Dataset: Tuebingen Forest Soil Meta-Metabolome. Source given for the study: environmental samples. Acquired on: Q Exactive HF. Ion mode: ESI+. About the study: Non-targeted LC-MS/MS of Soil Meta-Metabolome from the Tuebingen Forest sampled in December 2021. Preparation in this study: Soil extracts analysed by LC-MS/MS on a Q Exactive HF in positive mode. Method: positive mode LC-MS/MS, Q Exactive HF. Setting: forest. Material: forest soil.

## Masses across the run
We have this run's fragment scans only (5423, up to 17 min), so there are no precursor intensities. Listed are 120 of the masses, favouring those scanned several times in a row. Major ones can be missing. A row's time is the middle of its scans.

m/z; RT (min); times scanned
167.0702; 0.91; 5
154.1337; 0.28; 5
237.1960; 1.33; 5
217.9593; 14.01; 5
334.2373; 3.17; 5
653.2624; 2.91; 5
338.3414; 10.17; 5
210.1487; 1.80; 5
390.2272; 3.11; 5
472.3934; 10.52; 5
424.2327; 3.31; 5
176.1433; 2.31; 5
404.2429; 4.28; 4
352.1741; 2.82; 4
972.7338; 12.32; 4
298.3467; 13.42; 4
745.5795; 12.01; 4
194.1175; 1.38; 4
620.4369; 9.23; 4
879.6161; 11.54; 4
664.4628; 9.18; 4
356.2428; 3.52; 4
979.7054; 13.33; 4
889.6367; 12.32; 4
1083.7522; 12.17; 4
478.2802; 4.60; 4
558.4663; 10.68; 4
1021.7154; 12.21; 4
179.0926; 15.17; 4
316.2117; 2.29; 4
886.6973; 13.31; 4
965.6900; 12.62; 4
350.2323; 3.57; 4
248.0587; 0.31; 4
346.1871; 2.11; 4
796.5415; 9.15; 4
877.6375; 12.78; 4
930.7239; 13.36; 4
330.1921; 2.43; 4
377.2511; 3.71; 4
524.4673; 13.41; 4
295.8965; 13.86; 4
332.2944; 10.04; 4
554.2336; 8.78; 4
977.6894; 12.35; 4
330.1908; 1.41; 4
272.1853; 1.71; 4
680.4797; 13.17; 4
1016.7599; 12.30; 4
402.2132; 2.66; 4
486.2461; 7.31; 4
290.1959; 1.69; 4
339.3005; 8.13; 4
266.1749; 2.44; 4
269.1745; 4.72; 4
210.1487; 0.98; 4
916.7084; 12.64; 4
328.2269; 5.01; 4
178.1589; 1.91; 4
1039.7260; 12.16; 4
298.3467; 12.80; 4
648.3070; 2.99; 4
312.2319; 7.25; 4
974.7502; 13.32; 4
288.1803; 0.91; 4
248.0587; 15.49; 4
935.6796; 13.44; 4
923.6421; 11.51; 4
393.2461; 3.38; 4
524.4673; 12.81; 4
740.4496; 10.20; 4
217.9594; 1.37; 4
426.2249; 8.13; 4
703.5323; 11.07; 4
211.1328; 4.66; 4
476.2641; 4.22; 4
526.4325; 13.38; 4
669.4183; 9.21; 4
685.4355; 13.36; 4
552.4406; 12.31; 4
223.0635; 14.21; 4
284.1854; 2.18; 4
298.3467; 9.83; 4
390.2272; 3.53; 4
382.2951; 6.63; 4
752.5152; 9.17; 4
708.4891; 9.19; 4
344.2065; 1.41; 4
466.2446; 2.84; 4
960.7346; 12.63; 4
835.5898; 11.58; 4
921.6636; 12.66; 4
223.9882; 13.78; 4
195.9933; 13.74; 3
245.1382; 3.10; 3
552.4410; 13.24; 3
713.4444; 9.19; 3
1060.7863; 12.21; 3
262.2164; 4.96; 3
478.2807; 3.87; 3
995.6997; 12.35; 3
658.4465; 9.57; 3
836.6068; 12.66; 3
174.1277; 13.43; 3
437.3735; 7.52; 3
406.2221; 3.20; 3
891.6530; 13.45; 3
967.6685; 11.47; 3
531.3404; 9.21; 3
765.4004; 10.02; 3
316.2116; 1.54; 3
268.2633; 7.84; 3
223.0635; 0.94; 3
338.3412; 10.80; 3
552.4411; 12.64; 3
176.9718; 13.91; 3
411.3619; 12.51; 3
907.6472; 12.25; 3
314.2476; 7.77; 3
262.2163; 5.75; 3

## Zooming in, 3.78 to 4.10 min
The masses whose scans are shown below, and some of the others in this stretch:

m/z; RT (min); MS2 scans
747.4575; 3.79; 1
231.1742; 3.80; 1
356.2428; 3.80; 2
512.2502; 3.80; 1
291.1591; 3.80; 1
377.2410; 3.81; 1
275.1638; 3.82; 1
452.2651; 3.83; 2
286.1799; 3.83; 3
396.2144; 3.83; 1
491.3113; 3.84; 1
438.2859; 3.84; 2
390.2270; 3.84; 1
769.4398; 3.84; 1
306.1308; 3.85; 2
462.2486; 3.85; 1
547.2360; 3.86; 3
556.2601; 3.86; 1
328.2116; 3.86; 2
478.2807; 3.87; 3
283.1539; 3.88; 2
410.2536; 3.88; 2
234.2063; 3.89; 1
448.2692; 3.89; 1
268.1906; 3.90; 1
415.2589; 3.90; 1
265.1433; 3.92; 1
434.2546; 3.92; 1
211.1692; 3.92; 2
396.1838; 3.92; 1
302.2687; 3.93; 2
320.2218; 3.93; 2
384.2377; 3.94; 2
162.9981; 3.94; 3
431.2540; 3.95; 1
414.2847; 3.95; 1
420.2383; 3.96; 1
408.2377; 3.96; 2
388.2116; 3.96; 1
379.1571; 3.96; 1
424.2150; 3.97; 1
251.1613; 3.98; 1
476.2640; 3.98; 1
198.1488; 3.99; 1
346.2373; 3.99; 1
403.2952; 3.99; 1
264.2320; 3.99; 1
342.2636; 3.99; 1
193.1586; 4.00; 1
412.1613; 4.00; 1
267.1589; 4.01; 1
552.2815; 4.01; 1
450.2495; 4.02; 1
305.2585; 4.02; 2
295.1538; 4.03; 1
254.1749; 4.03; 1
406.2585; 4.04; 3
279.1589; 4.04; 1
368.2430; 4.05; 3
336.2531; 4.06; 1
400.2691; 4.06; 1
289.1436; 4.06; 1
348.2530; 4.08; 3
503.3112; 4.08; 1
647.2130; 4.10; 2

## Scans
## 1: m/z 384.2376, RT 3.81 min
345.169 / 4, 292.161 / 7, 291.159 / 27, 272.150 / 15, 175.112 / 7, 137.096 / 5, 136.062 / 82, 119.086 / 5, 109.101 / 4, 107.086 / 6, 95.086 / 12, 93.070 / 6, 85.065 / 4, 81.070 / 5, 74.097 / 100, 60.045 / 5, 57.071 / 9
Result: Best ion formula, uncertain: C20H34NO6+.
Annotated peaks: m/z 291.159 C17H23O4+; m/z 272.150 C13H22NO5+; m/z 175.112 C12H15O+; m/z 137.096 C9H13O+; m/z 119.086 C9H11+; m/z 109.101 C8H13+; m/z 107.086 C8H11+; m/z 95.086 C7H11+; m/z 93.070 C7H9+; m/z 85.065 C5H9O+; m/z 81.070 C6H9+; m/z 57.071 C4H9+

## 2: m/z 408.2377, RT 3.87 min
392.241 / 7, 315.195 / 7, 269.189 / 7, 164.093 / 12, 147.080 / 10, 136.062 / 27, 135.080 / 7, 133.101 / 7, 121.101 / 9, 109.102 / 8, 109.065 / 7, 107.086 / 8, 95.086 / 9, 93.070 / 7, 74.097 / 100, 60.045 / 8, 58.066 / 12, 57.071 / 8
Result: Best ion formula, uncertain: C22H34NO6+.
Annotated peaks: m/z 315.195 C20H27O3+ (C2H7NO3 lost); m/z 147.080 C10H11O+; m/z 135.080 C9H11O+; m/z 109.102 C8H13+; m/z 109.065 C7H9O+; m/z 107.086 C8H11+; m/z 95.086 C7H11+; m/z 93.070 C7H9+; m/z 74.097 C4H12N+; m/z 60.045 C2H6NO+; m/z 58.066 C3H8N+; m/z 57.071 C4H9+

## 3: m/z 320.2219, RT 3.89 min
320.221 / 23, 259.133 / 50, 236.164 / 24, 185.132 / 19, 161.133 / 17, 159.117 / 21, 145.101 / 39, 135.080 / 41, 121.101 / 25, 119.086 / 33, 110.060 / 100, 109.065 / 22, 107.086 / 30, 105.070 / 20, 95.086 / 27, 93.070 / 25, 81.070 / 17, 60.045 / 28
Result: The ion is C19H30NO3+.
Annotated peaks: m/z 320.221 C19H30NO3+ (precursor); m/z 236.164 C14H22NO2+ (C5H8O lost); m/z 185.132 C14H17+; m/z 161.133 C12H17+; m/z 135.080 C9H11O+; m/z 119.086 C9H11+; m/z 110.060 C6H8NO+; m/z 109.065 C7H9O+; m/z 107.086 C8H11+; m/z 105.070 C8H9+; m/z 95.086 C7H11+; m/z 93.070 C7H9+; m/z 81.070 C6H9+; m/z 60.045 C2H6NO+

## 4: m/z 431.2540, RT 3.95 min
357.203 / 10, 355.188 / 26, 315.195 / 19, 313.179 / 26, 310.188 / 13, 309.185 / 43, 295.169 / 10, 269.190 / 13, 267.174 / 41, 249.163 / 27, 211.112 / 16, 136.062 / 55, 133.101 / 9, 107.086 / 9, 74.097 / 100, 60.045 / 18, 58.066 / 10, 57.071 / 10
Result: Best ion formula, uncertain: C24H35N2O5+.
Annotated peaks: m/z 315.195 C20H27O3+; m/z 309.185 C21H25O2+; m/z 295.169 C20H23O2+; m/z 269.190 C19H25O+; m/z 249.163 C19H21+; m/z 211.112 C15H15O+; m/z 107.086 C8H11+; m/z 74.097 C4H12N+; m/z 60.045 C2H6NO+; m/z 58.066 C3H8N+; m/z 57.071 C4H9+

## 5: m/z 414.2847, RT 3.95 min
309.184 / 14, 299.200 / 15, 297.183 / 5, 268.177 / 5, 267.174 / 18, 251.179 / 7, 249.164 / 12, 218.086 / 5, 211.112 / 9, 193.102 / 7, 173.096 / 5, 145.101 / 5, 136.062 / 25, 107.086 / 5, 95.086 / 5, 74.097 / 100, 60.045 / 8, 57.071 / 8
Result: Best ion formula, uncertain: C22H40NO6+.
Annotated peaks: m/z 299.200 C20H27O2+; m/z 267.174 C19H23O+; m/z 251.179 C19H23+; m/z 211.112 C15H15O+; m/z 193.102 C15H13+; m/z 173.096 C12H13O+; m/z 107.086 C8H11+; m/z 95.086 C7H11+; m/z 74.097 C4H12N+; m/z 60.045 C2H6NO+; m/z 57.071 C4H9+

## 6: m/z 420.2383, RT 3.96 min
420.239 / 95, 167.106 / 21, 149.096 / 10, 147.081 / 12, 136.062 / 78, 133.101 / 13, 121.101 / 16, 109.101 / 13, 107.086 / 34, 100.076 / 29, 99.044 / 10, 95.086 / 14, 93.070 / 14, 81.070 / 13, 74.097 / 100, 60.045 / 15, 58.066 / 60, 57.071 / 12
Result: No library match. No confident formula. Fragments with one fitting formula: 149.096 C10H13O+, 109.101 C8H13+, 107.086 C8H11+, 100.076 C5H10NO+, 99.044 C5H7O2+, 95.086 C7H11+, 93.070 C7H9+, 81.070 C6H9+, 74.097 C4H12N+.

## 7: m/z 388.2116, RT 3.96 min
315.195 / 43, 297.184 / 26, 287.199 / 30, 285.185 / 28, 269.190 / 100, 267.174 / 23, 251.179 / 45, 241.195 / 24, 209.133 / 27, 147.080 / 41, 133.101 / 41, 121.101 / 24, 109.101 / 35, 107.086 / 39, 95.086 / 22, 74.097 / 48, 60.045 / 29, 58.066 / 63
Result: Best ion formula, uncertain: C22H30NO5+.
Annotated peaks: m/z 285.185 C19H25O2+; m/z 269.190 C19H25O+; m/z 267.174 C19H23O+; m/z 251.179 C19H23+; m/z 241.195 C18H25+; m/z 209.133 C16H17+; m/z 147.080 C10H11O+; m/z 109.101 C8H13+; m/z 107.086 C8H11+; m/z 95.086 C7H11+; m/z 74.097 C4H12N+; m/z 60.045 C2H6NO+; m/z 58.066 C3H8N+

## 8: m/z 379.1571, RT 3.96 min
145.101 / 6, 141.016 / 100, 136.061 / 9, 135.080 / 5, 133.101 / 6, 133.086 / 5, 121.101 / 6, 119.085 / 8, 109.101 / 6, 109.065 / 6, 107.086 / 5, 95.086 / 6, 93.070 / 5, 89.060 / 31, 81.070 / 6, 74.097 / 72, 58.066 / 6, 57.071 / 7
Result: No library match. No confident formula. Fragments with one fitting formula: 135.080 C9H11O+, 119.085 C9H11+, 109.101 C8H13+, 109.065 C7H9O+, 107.086 C8H11+, 95.086 C7H11+, 93.070 C7H9+, 89.060 C4H9O2+, 81.070 C6H9+, 74.097 C4H12N+.

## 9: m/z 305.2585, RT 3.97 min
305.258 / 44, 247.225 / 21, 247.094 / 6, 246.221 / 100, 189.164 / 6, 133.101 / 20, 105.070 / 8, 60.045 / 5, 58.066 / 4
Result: Best ion formula, uncertain: C19H33N2O+.
Annotated peaks: m/z 305.258 C19H33N2O+ (precursor); m/z 246.221 C17H28N+ (C2H5NO lost); m/z 189.164 C14H21+; m/z 105.070 C8H9+; m/z 60.045 C2H6NO+; m/z 58.066 C3H8N+

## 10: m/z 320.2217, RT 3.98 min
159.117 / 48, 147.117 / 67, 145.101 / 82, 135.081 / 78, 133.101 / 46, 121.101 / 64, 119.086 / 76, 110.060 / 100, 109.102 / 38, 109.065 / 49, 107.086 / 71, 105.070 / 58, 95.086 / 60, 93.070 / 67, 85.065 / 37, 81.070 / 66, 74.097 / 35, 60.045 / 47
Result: The ion is C19H30NO3+.
Annotated peaks: m/z 135.081 C9H11O+; m/z 119.086 C9H11+; m/z 110.060 C6H8NO+; m/z 109.102 C8H13+; m/z 109.065 C7H9O+; m/z 107.086 C8H11+; m/z 105.070 C8H9+; m/z 95.086 C7H11+; m/z 93.070 C7H9+; m/z 85.065 C5H9O+; m/z 81.070 C6H9+; m/z 74.097 C4H12N+; m/z 60.045 C2H6NO+

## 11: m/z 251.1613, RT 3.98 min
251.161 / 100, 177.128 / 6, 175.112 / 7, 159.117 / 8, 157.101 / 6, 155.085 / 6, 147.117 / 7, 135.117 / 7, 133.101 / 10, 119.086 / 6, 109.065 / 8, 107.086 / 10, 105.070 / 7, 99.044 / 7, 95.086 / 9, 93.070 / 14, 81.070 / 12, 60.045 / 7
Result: Best ion formula, uncertain: C13H24NaO3+. Another ion of the same compound would help confirm this.
Annotated peaks: m/z 251.161 C13H24NaO3+ (precursor); m/z 177.128 C12H17O+; m/z 119.086 C9H11+; m/z 109.065 C7H9O+; m/z 107.086 C8H11+; m/z 105.070 C8H9+; m/z 99.044 C5H7O2+; m/z 95.086 C7H11+; m/z 93.070 C7H9+; m/z 81.070 C6H9+

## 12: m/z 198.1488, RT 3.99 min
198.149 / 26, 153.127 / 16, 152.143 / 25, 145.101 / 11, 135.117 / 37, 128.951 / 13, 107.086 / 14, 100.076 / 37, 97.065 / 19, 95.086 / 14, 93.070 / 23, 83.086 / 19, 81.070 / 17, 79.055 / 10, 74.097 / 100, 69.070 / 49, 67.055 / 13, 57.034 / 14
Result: Best ion formula, uncertain: C11H20NO2+.
Annotated peaks: m/z 198.149 C11H20NO2+ (precursor); m/z 153.127 C10H17O+ (CH3NO lost); m/z 152.143 C10H18N+ (CH2O2 lost); m/z 107.086 C8H11+ (C3H9NO2 lost); m/z 100.076 C5H10NO+ (C6H10O lost); m/z 97.065 C6H9O+; m/z 95.086 C7H11+; m/z 93.070 C7H9+; m/z 83.086 C6H11+; m/z 81.070 C6H9+; m/z 79.055 C6H7+; m/z 74.097 C4H12N+; m/z 69.070 C5H9+; m/z 67.055 C5H7+; m/z 57.034 C3H5O+

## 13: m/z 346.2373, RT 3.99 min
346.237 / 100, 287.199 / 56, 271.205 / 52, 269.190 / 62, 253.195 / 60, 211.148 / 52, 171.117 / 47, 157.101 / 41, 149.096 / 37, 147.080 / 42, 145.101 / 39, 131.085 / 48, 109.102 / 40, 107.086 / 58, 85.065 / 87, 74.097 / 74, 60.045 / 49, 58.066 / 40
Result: The ion is C21H32NO3+.
Annotated peaks: m/z 346.237 C21H32NO3+ (precursor); m/z 269.190 C19H25O+ (C2H7NO2 lost); m/z 253.195 C19H25+ (C2H7NO3 lost); m/z 211.148 C16H19+; m/z 149.096 C10H13O+; m/z 147.080 C10H11O+; m/z 109.102 C8H13+; m/z 107.086 C8H11+; m/z 85.065 C5H9O+; m/z 74.097 C4H12N+; m/z 60.045 C2H6NO+; m/z 58.066 C3H8N+

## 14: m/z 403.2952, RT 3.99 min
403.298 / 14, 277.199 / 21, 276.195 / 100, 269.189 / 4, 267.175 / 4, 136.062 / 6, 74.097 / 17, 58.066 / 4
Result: Best ion formula, uncertain: C24H39N2O3+. Another ion of the same compound would help confirm this.
Annotated peaks: m/z 403.298 C24H39N2O3+ (precursor); m/z 276.195 C17H26NO2+; m/z 269.189 C19H25O+; m/z 74.097 C4H12N+; m/z 58.066 C3H8N+

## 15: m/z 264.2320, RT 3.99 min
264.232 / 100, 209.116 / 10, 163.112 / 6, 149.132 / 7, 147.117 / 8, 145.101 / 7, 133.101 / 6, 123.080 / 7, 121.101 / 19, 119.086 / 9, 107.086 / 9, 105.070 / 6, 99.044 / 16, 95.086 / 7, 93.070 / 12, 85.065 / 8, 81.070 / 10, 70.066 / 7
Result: The ion is C17H30NO+.
Possible structures for C17H29NO [M+H]+ (probability): 0.13 Microgrewiapine A, CCCCC=CC=CC=CC1CCC(O)C(C)N1C; 0.05 CCC=CCC=CCC=CCCC=CCC(O)CN (in silico); 0.82 something else
Annotated peaks: m/z 264.232 C17H30NO+ (precursor); m/z 163.112 C11H15O+; m/z 149.132 C11H17+; m/z 123.080 C8H11O+; m/z 119.086 C9H11+; m/z 107.086 C8H11+; m/z 105.070 C8H9+; m/z 95.086 C7H11+; m/z 93.070 C7H9+; m/z 85.065 C5H9O+; m/z 81.070 C6H9+; m/z 70.066 C4H8N+

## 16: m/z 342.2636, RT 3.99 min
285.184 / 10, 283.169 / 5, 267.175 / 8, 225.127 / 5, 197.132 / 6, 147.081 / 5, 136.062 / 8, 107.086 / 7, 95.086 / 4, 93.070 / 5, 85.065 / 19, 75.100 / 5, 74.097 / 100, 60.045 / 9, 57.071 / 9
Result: Best ion formula, uncertain: C19H36NO4+.
Annotated peaks: m/z 147.081 C10H11O+; m/z 107.086 C8H11+; m/z 95.086 C7H11+; m/z 93.070 C7H9+; m/z 85.065 C5H9O+; m/z 57.071 C4H9+

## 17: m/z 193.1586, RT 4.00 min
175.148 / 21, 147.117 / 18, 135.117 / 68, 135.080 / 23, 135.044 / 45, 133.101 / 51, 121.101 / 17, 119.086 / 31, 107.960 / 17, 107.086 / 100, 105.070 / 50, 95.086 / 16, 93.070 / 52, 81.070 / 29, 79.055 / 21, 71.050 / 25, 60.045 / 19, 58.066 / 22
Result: Ion C13H21O+, likely [M+H]+ of C13H20O; structure open.
Possible structures for C13H20O [M+H]+ (probability): 0.04 Ionone, CC(=O)C=CC1C(C)=CCCC1(C)C; 0.04 1-(3-methyl-6-prop-1-en-2-ylcyclohex-2-en-1-yl)propan-2-one, C=C(C)C1CCC(C)=CC1CC(C)=O; 0.04 pseudoionone, CC(=O)C=CC=C(C)CCC=C(C)C; 0.88 something else
Annotated peaks: m/z 175.148 C13H19+ (H2O lost); m/z 135.080 C9H11O+ (C4H10 lost); m/z 119.086 C9H11+ (C4H10O lost); m/z 107.086 C8H11+ (C5H10O lost); m/z 105.070 C8H9+ (C5H12O lost); m/z 95.086 C7H11+ (C6H10O lost); m/z 93.070 C7H9+; m/z 81.070 C6H9+; m/z 79.055 C6H7+; m/z 71.050 C4H7O+

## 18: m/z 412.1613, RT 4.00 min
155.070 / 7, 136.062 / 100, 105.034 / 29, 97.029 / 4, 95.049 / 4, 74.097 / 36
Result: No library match. No confident formula. Fragments with one fitting formula: 155.070 C8H11O3+, 74.097 C4H12N+.

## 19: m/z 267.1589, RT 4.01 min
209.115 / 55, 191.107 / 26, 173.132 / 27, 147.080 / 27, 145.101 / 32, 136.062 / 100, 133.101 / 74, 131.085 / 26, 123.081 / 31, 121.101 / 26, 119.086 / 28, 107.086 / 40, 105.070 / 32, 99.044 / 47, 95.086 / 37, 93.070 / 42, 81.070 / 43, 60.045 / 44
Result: Ion C15H23O4+, likely [M+H]+ of C15H22O4; structure open.
Possible structures for C15H22O4 [M+H]+ (probability): 0.13 CC1=COC2OC3(C)CCC4C(C)CCC1C24OO3; 0.87 something else
Annotated peaks: m/z 191.107 C12H15O2+ (C3H8O2 lost); m/z 147.080 C10H11O+; m/z 123.081 C8H11O+; m/z 119.086 C9H11+; m/z 107.086 C8H11+; m/z 105.070 C8H9+; m/z 99.044 C5H7O2+; m/z 95.086 C7H11+; m/z 93.070 C7H9+; m/z 81.070 C6H9+

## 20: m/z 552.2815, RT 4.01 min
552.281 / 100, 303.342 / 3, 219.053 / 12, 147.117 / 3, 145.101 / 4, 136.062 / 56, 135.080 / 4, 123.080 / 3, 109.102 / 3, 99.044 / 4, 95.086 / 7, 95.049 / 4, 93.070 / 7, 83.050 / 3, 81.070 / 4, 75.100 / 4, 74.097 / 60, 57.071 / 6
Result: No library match. No confident formula. Fragments with one fitting formula: 99.044 C5H7O2+, 95.086 C7H11+, 95.049 C6H7O+, 93.070 C7H9+, 81.070 C6H9+.

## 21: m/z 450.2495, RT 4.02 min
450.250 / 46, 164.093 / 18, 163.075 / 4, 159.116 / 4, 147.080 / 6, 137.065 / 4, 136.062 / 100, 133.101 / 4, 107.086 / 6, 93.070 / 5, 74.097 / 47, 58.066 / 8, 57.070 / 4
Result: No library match. Candidate ion formulas, none certain: C25H32N5O3+, score 0.42. Fragments with one fitting formula: 164.093 C7H10N5+, 147.080 C10H11O+, 107.086 C8H11+, 74.097 C4H12N+.

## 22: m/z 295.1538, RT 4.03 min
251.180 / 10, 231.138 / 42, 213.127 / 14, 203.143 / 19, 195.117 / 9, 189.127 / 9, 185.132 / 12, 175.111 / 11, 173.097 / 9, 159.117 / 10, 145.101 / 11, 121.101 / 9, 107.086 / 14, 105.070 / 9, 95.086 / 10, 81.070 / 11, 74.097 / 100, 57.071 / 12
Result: Ion C16H23O5+, likely [M+H]+ of C16H22O5; structure open.
Annotated peaks: m/z 231.138 C15H19O2+ (CH2O2 + H2O lost); m/z 213.127 C15H17O+; m/z 203.143 C14H19O+ (C2H4O4 lost); m/z 195.117 C15H15+; m/z 189.127 C13H17O+; m/z 185.132 C14H17+; m/z 175.111 C12H15O+; m/z 173.097 C12H13O+; m/z 107.086 C8H11+; m/z 105.070 C8H9+; m/z 95.086 C7H11+; m/z 81.070 C6H9+; m/z 57.071 C4H9+

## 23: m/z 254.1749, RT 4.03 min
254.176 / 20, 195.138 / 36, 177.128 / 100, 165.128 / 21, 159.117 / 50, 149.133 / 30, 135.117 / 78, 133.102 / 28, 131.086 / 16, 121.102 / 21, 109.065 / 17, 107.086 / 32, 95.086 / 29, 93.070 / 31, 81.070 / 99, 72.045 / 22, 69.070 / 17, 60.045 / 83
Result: The ion is C14H24NO3+.
Annotated peaks: m/z 254.176 C14H24NO3+ (precursor); m/z 195.138 C12H19O2+ (C2H5NO lost); m/z 177.128 C12H17O+ (C2H7NO2 lost); m/z 165.128 C11H17O+ (C3H7NO2 lost); m/z 149.133 C11H17+; m/z 109.065 C7H9O+; m/z 107.086 C8H11+; m/z 95.086 C7H11+; m/z 93.070 C7H9+; m/z 81.070 C6H9+; m/z 72.045 C3H6NO+; m/z 69.070 C5H9+; m/z 60.045 C2H6NO+

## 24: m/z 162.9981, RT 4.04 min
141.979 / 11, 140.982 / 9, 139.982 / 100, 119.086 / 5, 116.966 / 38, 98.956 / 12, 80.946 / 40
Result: Reads as inorganic or metal-containing ion.

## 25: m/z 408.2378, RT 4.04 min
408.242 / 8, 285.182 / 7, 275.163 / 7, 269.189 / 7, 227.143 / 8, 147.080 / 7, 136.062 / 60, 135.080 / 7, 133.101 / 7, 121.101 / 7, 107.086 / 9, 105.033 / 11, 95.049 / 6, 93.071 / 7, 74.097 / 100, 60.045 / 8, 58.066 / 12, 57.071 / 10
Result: Best ion formula, uncertain: C22H34NO6+.
Annotated peaks: m/z 408.242 C22H34NO6+ (precursor); m/z 269.189 C19H25O+; m/z 227.143 C16H19O+; m/z 147.080 C10H11O+; m/z 135.080 C9H11O+; m/z 107.086 C8H11+; m/z 105.033 C7H5O+; m/z 95.049 C6H7O+; m/z 93.071 C7H9+; m/z 74.097 C4H12N+; m/z 60.045 C2H6NO+; m/z 58.066 C3H8N+; m/z 57.071 C4H9+

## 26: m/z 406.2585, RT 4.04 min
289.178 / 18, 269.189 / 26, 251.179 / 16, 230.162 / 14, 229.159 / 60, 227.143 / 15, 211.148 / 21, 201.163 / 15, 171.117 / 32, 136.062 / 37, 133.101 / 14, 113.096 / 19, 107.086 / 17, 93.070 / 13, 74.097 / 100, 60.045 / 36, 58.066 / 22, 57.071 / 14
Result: The ion is C23H36NO5+.
Annotated peaks: m/z 269.189 C19H25O+; m/z 229.159 C16H21O+; m/z 227.143 C16H19O+; m/z 211.148 C16H19+; m/z 201.163 C15H21+; m/z 113.096 C7H13O+; m/z 107.086 C8H11+; m/z 93.070 C7H9+; m/z 57.071 C4H9+

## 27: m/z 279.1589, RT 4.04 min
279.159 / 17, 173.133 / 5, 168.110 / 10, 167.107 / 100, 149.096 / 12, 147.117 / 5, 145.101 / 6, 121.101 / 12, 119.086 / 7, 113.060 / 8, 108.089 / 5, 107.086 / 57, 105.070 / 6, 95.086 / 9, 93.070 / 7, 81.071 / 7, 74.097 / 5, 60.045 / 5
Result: Ion C16H23O4+, likely [M+H]+ of C16H22O4; structure open.
Annotated peaks: m/z 279.159 C16H23O4+ (precursor); m/z 167.107 C10H15O2+; m/z 149.096 C10H13O+; m/z 119.086 C9H11+; m/z 113.060 C6H9O2+; m/z 107.086 C8H11+; m/z 105.070 C8H9+; m/z 95.086 C7H11+; m/z 93.070 C7H9+; m/z 81.071 C6H9+

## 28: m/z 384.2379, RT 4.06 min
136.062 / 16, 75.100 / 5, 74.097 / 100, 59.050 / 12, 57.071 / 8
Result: The ion is C20H34NO6+.
Annotated peaks: m/z 59.050 C3H7O+; m/z 57.071 C4H9+

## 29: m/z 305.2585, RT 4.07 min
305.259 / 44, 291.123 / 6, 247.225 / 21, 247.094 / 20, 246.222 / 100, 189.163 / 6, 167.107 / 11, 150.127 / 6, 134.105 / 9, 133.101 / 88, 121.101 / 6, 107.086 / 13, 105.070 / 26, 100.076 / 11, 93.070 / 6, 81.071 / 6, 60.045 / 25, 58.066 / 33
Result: Best ion formula, uncertain: C19H33N2O+.
Annotated peaks: m/z 305.259 C19H33N2O+ (precursor); m/z 246.222 C17H28N+ (C2H5NO lost); m/z 189.163 C14H21+; m/z 150.127 C10H16N+; m/z 107.086 C8H11+; m/z 105.070 C8H9+; m/z 100.076 C5H10NO+; m/z 93.070 C7H9+; m/z 81.071 C6H9+; m/z 60.045 C2H6NO+; m/z 58.066 C3H8N+

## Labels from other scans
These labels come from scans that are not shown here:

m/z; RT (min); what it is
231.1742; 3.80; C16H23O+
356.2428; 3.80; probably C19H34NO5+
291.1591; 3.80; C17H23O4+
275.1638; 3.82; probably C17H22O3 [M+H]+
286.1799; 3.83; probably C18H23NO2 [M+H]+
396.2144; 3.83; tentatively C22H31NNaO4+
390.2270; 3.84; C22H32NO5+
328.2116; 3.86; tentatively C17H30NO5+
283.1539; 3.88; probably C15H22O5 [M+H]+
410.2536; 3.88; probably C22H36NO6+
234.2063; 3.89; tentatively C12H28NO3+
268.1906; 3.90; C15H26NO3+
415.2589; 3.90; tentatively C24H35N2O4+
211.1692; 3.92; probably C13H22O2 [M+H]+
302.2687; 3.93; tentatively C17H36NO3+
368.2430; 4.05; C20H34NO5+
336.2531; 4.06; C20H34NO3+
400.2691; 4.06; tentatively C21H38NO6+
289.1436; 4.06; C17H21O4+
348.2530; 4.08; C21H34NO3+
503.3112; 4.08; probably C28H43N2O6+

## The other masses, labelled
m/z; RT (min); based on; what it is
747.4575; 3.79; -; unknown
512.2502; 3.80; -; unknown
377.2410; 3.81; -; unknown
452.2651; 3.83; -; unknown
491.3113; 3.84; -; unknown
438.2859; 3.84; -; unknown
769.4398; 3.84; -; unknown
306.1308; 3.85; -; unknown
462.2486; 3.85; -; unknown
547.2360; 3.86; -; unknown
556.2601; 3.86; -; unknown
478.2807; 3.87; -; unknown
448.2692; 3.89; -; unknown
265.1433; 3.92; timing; probably [M+H-H2O]+ of the molecule that gives 283.1539 (C15H22O5)
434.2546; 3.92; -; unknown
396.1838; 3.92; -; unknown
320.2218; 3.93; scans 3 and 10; C19H30NO3+
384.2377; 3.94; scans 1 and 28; tentatively C20H34NO6+
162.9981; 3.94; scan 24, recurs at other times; probably an inorganic or metal-containing ion (perhaps background, or a peak's tail)
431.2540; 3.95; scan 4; tentatively C24H35N2O5+
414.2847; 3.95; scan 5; tentatively C22H40NO6+
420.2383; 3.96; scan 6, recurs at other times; unknown (perhaps background, or a peak's tail)
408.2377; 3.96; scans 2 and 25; tentatively C22H34NO6+
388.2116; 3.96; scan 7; tentatively C22H30NO5+
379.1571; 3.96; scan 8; unknown
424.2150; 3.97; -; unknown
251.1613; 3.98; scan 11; tentatively C13H24NaO3+
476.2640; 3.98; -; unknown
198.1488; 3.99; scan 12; tentatively C11H20NO2+
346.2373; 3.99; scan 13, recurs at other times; C21H32NO3+ (perhaps background, or a peak's tail)
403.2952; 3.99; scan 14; tentatively C24H39N2O3+
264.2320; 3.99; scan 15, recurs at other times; C17H30NO+ (perhaps background, or a peak's tail)
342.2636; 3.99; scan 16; tentatively C19H36NO4+
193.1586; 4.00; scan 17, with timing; probably [M+H-H2O]+ of the molecule that gives 211.1692 (C13H22O2)
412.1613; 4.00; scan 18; unknown
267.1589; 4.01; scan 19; probably C15H22O4 [M+H]+
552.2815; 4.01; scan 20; unknown
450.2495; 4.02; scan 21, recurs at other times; unknown (perhaps background, or a peak's tail)
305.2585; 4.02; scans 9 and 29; tentatively C19H33N2O+
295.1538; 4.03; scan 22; probably C16H22O5 [M+H]+
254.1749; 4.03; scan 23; C14H24NO3+
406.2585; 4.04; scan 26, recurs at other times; C23H36NO5+ (perhaps background, or a peak's tail)
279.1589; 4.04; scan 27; probably C16H22O4 [M+H]+
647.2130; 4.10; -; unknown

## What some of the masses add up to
- At 3.88 min, 2 masses probably come from one molecule, C15H22O5: 283.1539 [M+H]+ and 265.1433 [M+H-H2O]+.
- At 3.92 min, 2 masses probably come from one molecule, C13H22O2: 211.1692 [M+H]+ and 193.1586 [M+H-H2O]+.